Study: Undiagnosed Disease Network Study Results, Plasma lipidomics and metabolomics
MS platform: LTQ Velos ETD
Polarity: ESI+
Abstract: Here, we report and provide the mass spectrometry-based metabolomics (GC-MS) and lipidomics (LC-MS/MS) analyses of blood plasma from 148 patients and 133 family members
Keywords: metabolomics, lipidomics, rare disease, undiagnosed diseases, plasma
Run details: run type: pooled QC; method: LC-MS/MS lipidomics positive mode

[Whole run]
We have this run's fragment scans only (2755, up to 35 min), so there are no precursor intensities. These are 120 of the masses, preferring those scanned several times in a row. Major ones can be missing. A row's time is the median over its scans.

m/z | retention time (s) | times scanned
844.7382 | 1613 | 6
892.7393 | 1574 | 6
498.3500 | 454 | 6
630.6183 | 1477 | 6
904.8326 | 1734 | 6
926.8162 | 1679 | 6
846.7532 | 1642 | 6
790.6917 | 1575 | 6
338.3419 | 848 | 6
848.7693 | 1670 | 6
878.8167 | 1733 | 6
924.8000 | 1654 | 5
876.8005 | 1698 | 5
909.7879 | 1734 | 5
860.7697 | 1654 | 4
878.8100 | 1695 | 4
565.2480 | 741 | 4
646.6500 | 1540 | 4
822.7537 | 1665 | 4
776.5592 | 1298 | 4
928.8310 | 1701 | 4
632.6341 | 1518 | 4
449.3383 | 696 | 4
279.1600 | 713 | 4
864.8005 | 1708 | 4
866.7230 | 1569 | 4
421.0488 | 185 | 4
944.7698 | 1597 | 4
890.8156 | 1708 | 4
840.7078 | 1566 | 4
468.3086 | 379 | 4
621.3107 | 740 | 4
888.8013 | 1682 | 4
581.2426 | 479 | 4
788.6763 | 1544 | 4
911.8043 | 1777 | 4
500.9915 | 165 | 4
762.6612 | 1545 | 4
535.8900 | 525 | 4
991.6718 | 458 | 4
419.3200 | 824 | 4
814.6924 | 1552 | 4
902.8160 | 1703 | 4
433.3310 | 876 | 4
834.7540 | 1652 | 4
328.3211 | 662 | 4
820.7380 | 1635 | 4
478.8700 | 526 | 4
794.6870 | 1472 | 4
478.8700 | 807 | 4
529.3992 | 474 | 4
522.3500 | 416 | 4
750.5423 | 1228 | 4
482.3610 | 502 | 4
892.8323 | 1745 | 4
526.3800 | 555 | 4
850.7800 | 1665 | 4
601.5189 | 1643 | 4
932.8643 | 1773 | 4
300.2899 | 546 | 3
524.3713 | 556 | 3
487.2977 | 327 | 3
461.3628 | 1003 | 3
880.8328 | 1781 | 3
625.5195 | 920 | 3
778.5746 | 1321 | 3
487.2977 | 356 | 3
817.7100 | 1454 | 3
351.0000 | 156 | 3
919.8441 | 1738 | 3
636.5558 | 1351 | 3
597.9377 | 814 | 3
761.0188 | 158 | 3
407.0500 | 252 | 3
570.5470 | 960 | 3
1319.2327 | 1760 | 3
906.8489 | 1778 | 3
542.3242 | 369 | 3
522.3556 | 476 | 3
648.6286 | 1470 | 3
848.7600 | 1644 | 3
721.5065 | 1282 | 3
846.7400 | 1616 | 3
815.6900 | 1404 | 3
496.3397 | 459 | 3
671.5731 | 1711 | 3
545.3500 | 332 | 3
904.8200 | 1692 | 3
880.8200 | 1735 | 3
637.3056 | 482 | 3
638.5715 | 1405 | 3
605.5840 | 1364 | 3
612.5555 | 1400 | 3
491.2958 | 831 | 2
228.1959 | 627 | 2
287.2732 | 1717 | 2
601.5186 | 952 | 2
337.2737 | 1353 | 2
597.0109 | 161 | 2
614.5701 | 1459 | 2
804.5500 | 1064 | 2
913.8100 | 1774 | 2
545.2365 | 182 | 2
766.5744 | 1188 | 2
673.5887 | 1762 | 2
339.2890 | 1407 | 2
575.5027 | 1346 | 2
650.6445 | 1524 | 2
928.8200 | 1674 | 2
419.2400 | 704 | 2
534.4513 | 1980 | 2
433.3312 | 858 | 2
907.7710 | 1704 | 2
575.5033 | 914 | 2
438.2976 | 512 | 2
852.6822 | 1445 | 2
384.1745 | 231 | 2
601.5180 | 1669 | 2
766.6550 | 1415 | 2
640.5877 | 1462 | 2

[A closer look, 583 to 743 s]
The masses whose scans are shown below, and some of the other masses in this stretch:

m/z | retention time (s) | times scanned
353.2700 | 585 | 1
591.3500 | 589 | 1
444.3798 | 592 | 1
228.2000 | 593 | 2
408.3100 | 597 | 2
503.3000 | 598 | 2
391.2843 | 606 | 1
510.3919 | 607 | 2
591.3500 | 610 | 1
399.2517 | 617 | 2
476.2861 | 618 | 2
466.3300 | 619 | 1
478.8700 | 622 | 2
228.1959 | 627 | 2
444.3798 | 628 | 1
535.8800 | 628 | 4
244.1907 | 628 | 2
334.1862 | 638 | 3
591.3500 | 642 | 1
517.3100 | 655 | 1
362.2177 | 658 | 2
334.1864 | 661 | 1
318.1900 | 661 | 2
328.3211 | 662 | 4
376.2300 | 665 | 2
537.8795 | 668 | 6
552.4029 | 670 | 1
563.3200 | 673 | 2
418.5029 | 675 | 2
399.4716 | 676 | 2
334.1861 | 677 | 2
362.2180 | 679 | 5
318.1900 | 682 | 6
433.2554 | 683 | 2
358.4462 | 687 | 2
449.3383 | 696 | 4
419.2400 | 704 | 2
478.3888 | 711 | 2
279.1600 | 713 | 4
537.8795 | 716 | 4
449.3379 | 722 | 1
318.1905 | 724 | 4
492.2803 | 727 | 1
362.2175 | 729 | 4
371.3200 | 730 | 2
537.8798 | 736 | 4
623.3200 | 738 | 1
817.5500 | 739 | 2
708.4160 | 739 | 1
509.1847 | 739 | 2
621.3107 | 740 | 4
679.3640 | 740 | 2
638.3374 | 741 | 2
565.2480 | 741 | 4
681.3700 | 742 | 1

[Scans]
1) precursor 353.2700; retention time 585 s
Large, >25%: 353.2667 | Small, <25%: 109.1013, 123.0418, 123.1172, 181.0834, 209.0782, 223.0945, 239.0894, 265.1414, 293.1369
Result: Fragments with one fitting formula: 123.1172 C9H15+, 109.1013 C8H13+.

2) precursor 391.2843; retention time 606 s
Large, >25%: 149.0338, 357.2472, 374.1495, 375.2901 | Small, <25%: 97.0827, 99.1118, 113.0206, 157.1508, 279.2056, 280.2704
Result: Tentative composition C24H39O4+.

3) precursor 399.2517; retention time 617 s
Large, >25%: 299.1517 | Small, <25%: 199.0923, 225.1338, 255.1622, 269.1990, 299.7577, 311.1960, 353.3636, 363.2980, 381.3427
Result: Composition C18H40O7P+; not identified further. A better scan would help confirm this. Some main peaks are unassigned, so the spectrum may be mixed.

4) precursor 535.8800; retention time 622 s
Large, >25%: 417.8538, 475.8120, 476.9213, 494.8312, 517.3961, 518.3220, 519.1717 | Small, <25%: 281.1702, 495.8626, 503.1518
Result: Reads as inorganic or metal-containing ion. A better scan would help confirm this.

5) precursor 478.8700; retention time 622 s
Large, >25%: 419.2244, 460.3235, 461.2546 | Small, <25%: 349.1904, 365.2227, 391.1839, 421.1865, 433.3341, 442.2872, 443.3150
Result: Reads as inorganic or metal-containing ion. A better scan would help confirm this.

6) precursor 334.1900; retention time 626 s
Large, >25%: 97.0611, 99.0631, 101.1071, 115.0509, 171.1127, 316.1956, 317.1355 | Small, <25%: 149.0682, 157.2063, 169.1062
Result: Fragments with one fitting formula: 171.1127 C8H15N2O2+, 101.1071 C5H13N2+.

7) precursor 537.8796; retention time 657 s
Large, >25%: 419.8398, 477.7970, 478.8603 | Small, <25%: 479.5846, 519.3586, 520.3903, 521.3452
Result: Reads as inorganic or metal-containing ion.

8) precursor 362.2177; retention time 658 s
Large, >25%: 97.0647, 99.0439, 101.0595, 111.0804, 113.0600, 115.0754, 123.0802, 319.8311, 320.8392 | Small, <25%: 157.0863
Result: Likely formula C17H28O7 ([M+NH4]+, ion C17H32NO7+). A better scan would help confirm this.
Peak assignments: 157.0863: C8H13O3+; 123.0802: C8H11O+; 115.0754: C6H11O2+; 113.0600: C6H9O2+; 111.0804: C7H11O+; 101.0595: C5H9O2+; 99.0439: C5H7O2+; 97.0647: C6H9O+

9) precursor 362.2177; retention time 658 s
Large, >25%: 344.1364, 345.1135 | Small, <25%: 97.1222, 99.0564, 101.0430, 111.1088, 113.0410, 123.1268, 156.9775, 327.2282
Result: Tentative composition C17H32NO7+. A better scan would help confirm this.

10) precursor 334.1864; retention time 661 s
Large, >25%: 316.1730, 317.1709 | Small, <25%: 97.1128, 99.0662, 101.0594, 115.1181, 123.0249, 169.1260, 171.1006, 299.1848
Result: Fragments with one fitting formula: 99.0662 C3H7N4+.

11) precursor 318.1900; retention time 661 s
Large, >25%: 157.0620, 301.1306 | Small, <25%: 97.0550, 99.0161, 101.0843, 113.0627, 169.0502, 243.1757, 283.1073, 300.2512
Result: Composition C15H28NO6+; not identified further. A better scan would help confirm this. Some main peaks are unassigned, so the spectrum may be mixed.

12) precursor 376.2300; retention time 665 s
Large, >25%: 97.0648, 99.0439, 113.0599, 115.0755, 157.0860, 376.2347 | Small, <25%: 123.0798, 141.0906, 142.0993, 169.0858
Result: Tentative formulas, best first: C16H35NNaO7+, score 0.71. The first would be C16H35NO7 as [M+Na]+. Assuming C16H35NNaO7+: fragments: 169.0858 C9H13O3+, 157.0860 C8H13O3+, 141.0906 C8H13O2+, 123.0798 C8H11O+, 115.0755 C6H11O2+, 113.0599 C6H9O2+, 99.0439 C5H7O2+, 97.0648 C6H9O+.

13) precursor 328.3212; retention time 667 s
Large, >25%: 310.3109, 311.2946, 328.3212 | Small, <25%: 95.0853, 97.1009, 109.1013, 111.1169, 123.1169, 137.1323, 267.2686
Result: [M+H]+ of C20H41NO2; probably NAE 18:0, CCCCCCCCCCCCCCCCCC(=O)NCCO or a near isomer. Class: Organonitrogen compounds.
Peak assignments: 328.3212: C20H42NO2+ (precursor); 311.2946: C20H39O2+; 310.3109: C20H40NO+; 267.2686: C18H35O+; 123.1169: C9H15+; 109.1013: C8H13+; 97.1009: C7H13+; 95.0853: C7H11+

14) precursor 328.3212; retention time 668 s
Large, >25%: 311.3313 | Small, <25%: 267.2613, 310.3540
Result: Composition C20H42NO2+; not identified further. Some main peaks are unassigned, so the spectrum may be mixed.

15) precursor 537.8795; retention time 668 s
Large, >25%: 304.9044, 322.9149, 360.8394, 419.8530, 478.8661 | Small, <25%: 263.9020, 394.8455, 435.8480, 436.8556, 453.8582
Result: Reads as inorganic or metal-containing ion.

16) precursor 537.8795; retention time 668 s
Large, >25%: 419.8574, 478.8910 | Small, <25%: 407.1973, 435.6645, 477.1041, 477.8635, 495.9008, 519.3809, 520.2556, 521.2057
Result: Reads as inorganic or metal-containing ion. A better scan would help confirm this.

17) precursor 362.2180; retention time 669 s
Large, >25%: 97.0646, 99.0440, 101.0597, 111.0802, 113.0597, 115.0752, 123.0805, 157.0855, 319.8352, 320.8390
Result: Likely formula C17H28O7 ([M+NH4]+, ion C17H32NO7+).
Peak assignments: 157.0855: C8H13O3+; 123.0805: C8H11O+; 115.0752: C6H11O2+; 113.0597: C6H9O2+; 111.0802: C7H11O+; 101.0597: C5H9O2+; 99.0440: C5H7O2+; 97.0646: C6H9O+

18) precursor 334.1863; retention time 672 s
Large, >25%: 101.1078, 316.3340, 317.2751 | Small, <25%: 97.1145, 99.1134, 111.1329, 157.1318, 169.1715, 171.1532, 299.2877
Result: Fragments with one fitting formula: 101.1078 C5H13N2+.

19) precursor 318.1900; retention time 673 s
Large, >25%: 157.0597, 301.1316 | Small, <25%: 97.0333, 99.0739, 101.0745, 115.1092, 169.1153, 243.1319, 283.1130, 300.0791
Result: Composition C15H28NO6+; not identified further. A better scan would help confirm this. Some main peaks are unassigned, so the spectrum may be mixed.

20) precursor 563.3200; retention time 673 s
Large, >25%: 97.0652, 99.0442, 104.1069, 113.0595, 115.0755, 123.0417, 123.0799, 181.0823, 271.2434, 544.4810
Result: Fragments with one fitting formula: 115.0755 C6H11O2+, 113.0595 C6H9O2+, 104.1069 C5H14NO+, 99.0442 C5H7O2+, 97.0652 C6H9O+. Possible markers: 104.1069 (choline).

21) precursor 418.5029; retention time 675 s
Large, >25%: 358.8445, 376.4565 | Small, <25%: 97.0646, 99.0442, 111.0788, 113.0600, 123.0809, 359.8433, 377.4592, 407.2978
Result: Losses from the precursor: C3H6 to 376.4565. Fragments with one fitting formula: 99.0442 C5H7O2+.

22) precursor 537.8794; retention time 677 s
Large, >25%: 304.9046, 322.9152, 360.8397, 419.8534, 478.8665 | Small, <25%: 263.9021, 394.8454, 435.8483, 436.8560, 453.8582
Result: Reads as inorganic or metal-containing ion.

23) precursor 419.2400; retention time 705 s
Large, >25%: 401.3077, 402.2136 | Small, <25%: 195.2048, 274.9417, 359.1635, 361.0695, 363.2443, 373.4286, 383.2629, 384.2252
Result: Losses from the precursor: NH3 to 402.2136, HCl to 383.2629.

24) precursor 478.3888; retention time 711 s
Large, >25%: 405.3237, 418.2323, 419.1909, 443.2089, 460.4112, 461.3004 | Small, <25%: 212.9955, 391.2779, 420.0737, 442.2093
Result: Tentative composition C29H52NO4+. A better scan would help confirm this. Some main peaks are unassigned, so the spectrum may be mixed.

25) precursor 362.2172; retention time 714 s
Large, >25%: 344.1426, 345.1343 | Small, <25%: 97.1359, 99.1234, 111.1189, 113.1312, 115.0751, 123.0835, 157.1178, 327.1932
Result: Composition C17H32NO7+; not identified further. A better scan would help confirm this.

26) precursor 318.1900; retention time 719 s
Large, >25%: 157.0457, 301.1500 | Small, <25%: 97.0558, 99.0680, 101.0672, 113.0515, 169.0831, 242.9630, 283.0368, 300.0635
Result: Composition C15H28NO6+; not identified further. A better scan would help confirm this.

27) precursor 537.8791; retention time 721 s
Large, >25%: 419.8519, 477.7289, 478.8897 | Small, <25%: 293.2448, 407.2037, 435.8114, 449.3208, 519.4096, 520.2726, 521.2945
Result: Reads as inorganic or metal-containing ion.

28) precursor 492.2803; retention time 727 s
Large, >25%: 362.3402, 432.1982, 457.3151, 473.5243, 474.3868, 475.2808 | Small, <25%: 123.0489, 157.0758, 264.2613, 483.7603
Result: Fragments with one fitting formula: 157.0758 C10H9N2+.

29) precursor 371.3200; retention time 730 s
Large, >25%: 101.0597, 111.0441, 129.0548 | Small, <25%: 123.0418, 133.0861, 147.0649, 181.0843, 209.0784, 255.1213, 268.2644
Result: Reads as siloxane background ion. A better scan would help confirm this.

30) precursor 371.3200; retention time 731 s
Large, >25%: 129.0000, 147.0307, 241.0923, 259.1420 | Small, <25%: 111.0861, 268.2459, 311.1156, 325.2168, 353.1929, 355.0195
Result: Reads as siloxane background ion. A better scan would help confirm this.

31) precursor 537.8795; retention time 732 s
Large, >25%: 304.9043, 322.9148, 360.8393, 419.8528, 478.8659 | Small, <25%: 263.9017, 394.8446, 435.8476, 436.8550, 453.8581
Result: Reads as inorganic or metal-containing ion.

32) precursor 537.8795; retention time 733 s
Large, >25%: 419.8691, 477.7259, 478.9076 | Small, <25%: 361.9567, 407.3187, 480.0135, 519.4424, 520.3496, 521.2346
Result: Reads as inorganic or metal-containing ion.

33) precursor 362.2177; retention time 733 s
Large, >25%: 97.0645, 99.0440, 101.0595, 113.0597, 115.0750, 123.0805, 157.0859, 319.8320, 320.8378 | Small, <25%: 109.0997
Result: Likely formula C17H28O7 ([M+NH4]+, ion C17H32NO7+). A better scan would help confirm this.
Peak assignments: 157.0859: C8H13O3+; 123.0805: C8H11O+; 115.0750: C6H11O2+; 113.0597: C6H9O2+; 101.0595: C5H9O2+; 99.0440: C5H7O2+; 97.0645: C6H9O+

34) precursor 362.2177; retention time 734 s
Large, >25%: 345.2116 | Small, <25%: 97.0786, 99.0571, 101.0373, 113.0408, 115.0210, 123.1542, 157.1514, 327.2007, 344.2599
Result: Composition C17H32NO7+; not identified further. A better scan would help confirm this.

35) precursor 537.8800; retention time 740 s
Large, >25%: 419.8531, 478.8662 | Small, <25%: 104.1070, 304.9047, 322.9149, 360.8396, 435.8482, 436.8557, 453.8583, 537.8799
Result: Reads as inorganic or metal-containing ion.

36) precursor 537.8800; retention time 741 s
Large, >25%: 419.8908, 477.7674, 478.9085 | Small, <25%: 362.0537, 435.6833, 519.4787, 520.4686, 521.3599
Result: Reads as inorganic or metal-containing ion. A better scan would help confirm this.

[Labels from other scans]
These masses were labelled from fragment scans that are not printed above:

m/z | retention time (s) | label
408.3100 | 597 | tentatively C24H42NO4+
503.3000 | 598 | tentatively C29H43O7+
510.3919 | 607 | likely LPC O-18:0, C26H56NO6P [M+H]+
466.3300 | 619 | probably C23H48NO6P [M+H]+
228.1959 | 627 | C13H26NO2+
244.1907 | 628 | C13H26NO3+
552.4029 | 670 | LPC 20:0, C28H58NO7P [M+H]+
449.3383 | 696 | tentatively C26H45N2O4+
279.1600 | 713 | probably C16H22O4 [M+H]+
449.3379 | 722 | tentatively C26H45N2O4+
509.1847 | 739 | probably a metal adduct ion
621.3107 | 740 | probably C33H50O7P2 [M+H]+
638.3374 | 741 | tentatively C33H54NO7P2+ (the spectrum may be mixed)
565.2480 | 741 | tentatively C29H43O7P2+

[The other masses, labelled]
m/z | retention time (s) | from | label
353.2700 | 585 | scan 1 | unlabelled
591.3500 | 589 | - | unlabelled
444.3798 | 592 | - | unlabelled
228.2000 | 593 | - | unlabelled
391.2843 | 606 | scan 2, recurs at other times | tentatively C24H39O4+ (perhaps background, or a peak's tail)
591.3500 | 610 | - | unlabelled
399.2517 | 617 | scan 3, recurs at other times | probably C18H40O7P+ (the spectrum may be mixed) (perhaps background, or a peak's tail)
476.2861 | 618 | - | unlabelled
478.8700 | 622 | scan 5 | probably an inorganic or metal-containing ion
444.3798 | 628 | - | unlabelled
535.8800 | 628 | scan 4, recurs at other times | probably an inorganic or metal-containing ion (perhaps background, or a peak's tail)
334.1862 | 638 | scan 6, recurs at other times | unlabelled (perhaps background, or a peak's tail)
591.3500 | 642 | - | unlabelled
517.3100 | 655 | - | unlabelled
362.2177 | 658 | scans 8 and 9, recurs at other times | probably C17H28O7 [M+NH4]+ (perhaps background, or a peak's tail)
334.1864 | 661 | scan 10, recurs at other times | unlabelled (perhaps background, or a peak's tail)
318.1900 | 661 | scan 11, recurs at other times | probably C15H28NO6+ (the spectrum may be mixed) (perhaps background, or a peak's tail)
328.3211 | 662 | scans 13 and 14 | likely NAE 18:0 or an isomer, C20H41NO2 [M+H]+
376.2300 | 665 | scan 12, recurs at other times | unlabelled (perhaps background, or a peak's tail)
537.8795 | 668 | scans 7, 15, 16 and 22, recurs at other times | probably an inorganic or metal-containing ion (perhaps background, or a peak's tail)
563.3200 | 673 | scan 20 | unlabelled
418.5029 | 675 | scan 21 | unlabelled
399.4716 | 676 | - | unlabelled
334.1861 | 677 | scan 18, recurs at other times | unlabelled (perhaps background, or a peak's tail)
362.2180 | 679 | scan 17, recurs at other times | probably C17H28O7 [M+NH4]+ (perhaps background, or a peak's tail)
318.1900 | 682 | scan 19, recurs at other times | probably C15H28NO6+ (the spectrum may be mixed) (perhaps background, or a peak's tail)
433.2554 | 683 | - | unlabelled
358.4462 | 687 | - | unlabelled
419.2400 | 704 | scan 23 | unlabelled
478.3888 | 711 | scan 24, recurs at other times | tentatively C29H52NO4+ (the spectrum may be mixed) (perhaps background, or a peak's tail)
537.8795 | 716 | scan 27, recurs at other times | probably an inorganic or metal-containing ion (perhaps background, or a peak's tail)
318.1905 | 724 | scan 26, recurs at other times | probably C15H28NO6+ (perhaps background, or a peak's tail)
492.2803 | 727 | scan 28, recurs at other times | unlabelled (perhaps background, or a peak's tail)
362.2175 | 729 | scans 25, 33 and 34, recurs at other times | probably C17H28O7 [M+NH4]+ (perhaps background, or a peak's tail)
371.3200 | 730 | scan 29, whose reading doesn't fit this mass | unlabelled
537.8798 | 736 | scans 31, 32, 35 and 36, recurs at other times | probably an inorganic or metal-containing ion (perhaps background, or a peak's tail)
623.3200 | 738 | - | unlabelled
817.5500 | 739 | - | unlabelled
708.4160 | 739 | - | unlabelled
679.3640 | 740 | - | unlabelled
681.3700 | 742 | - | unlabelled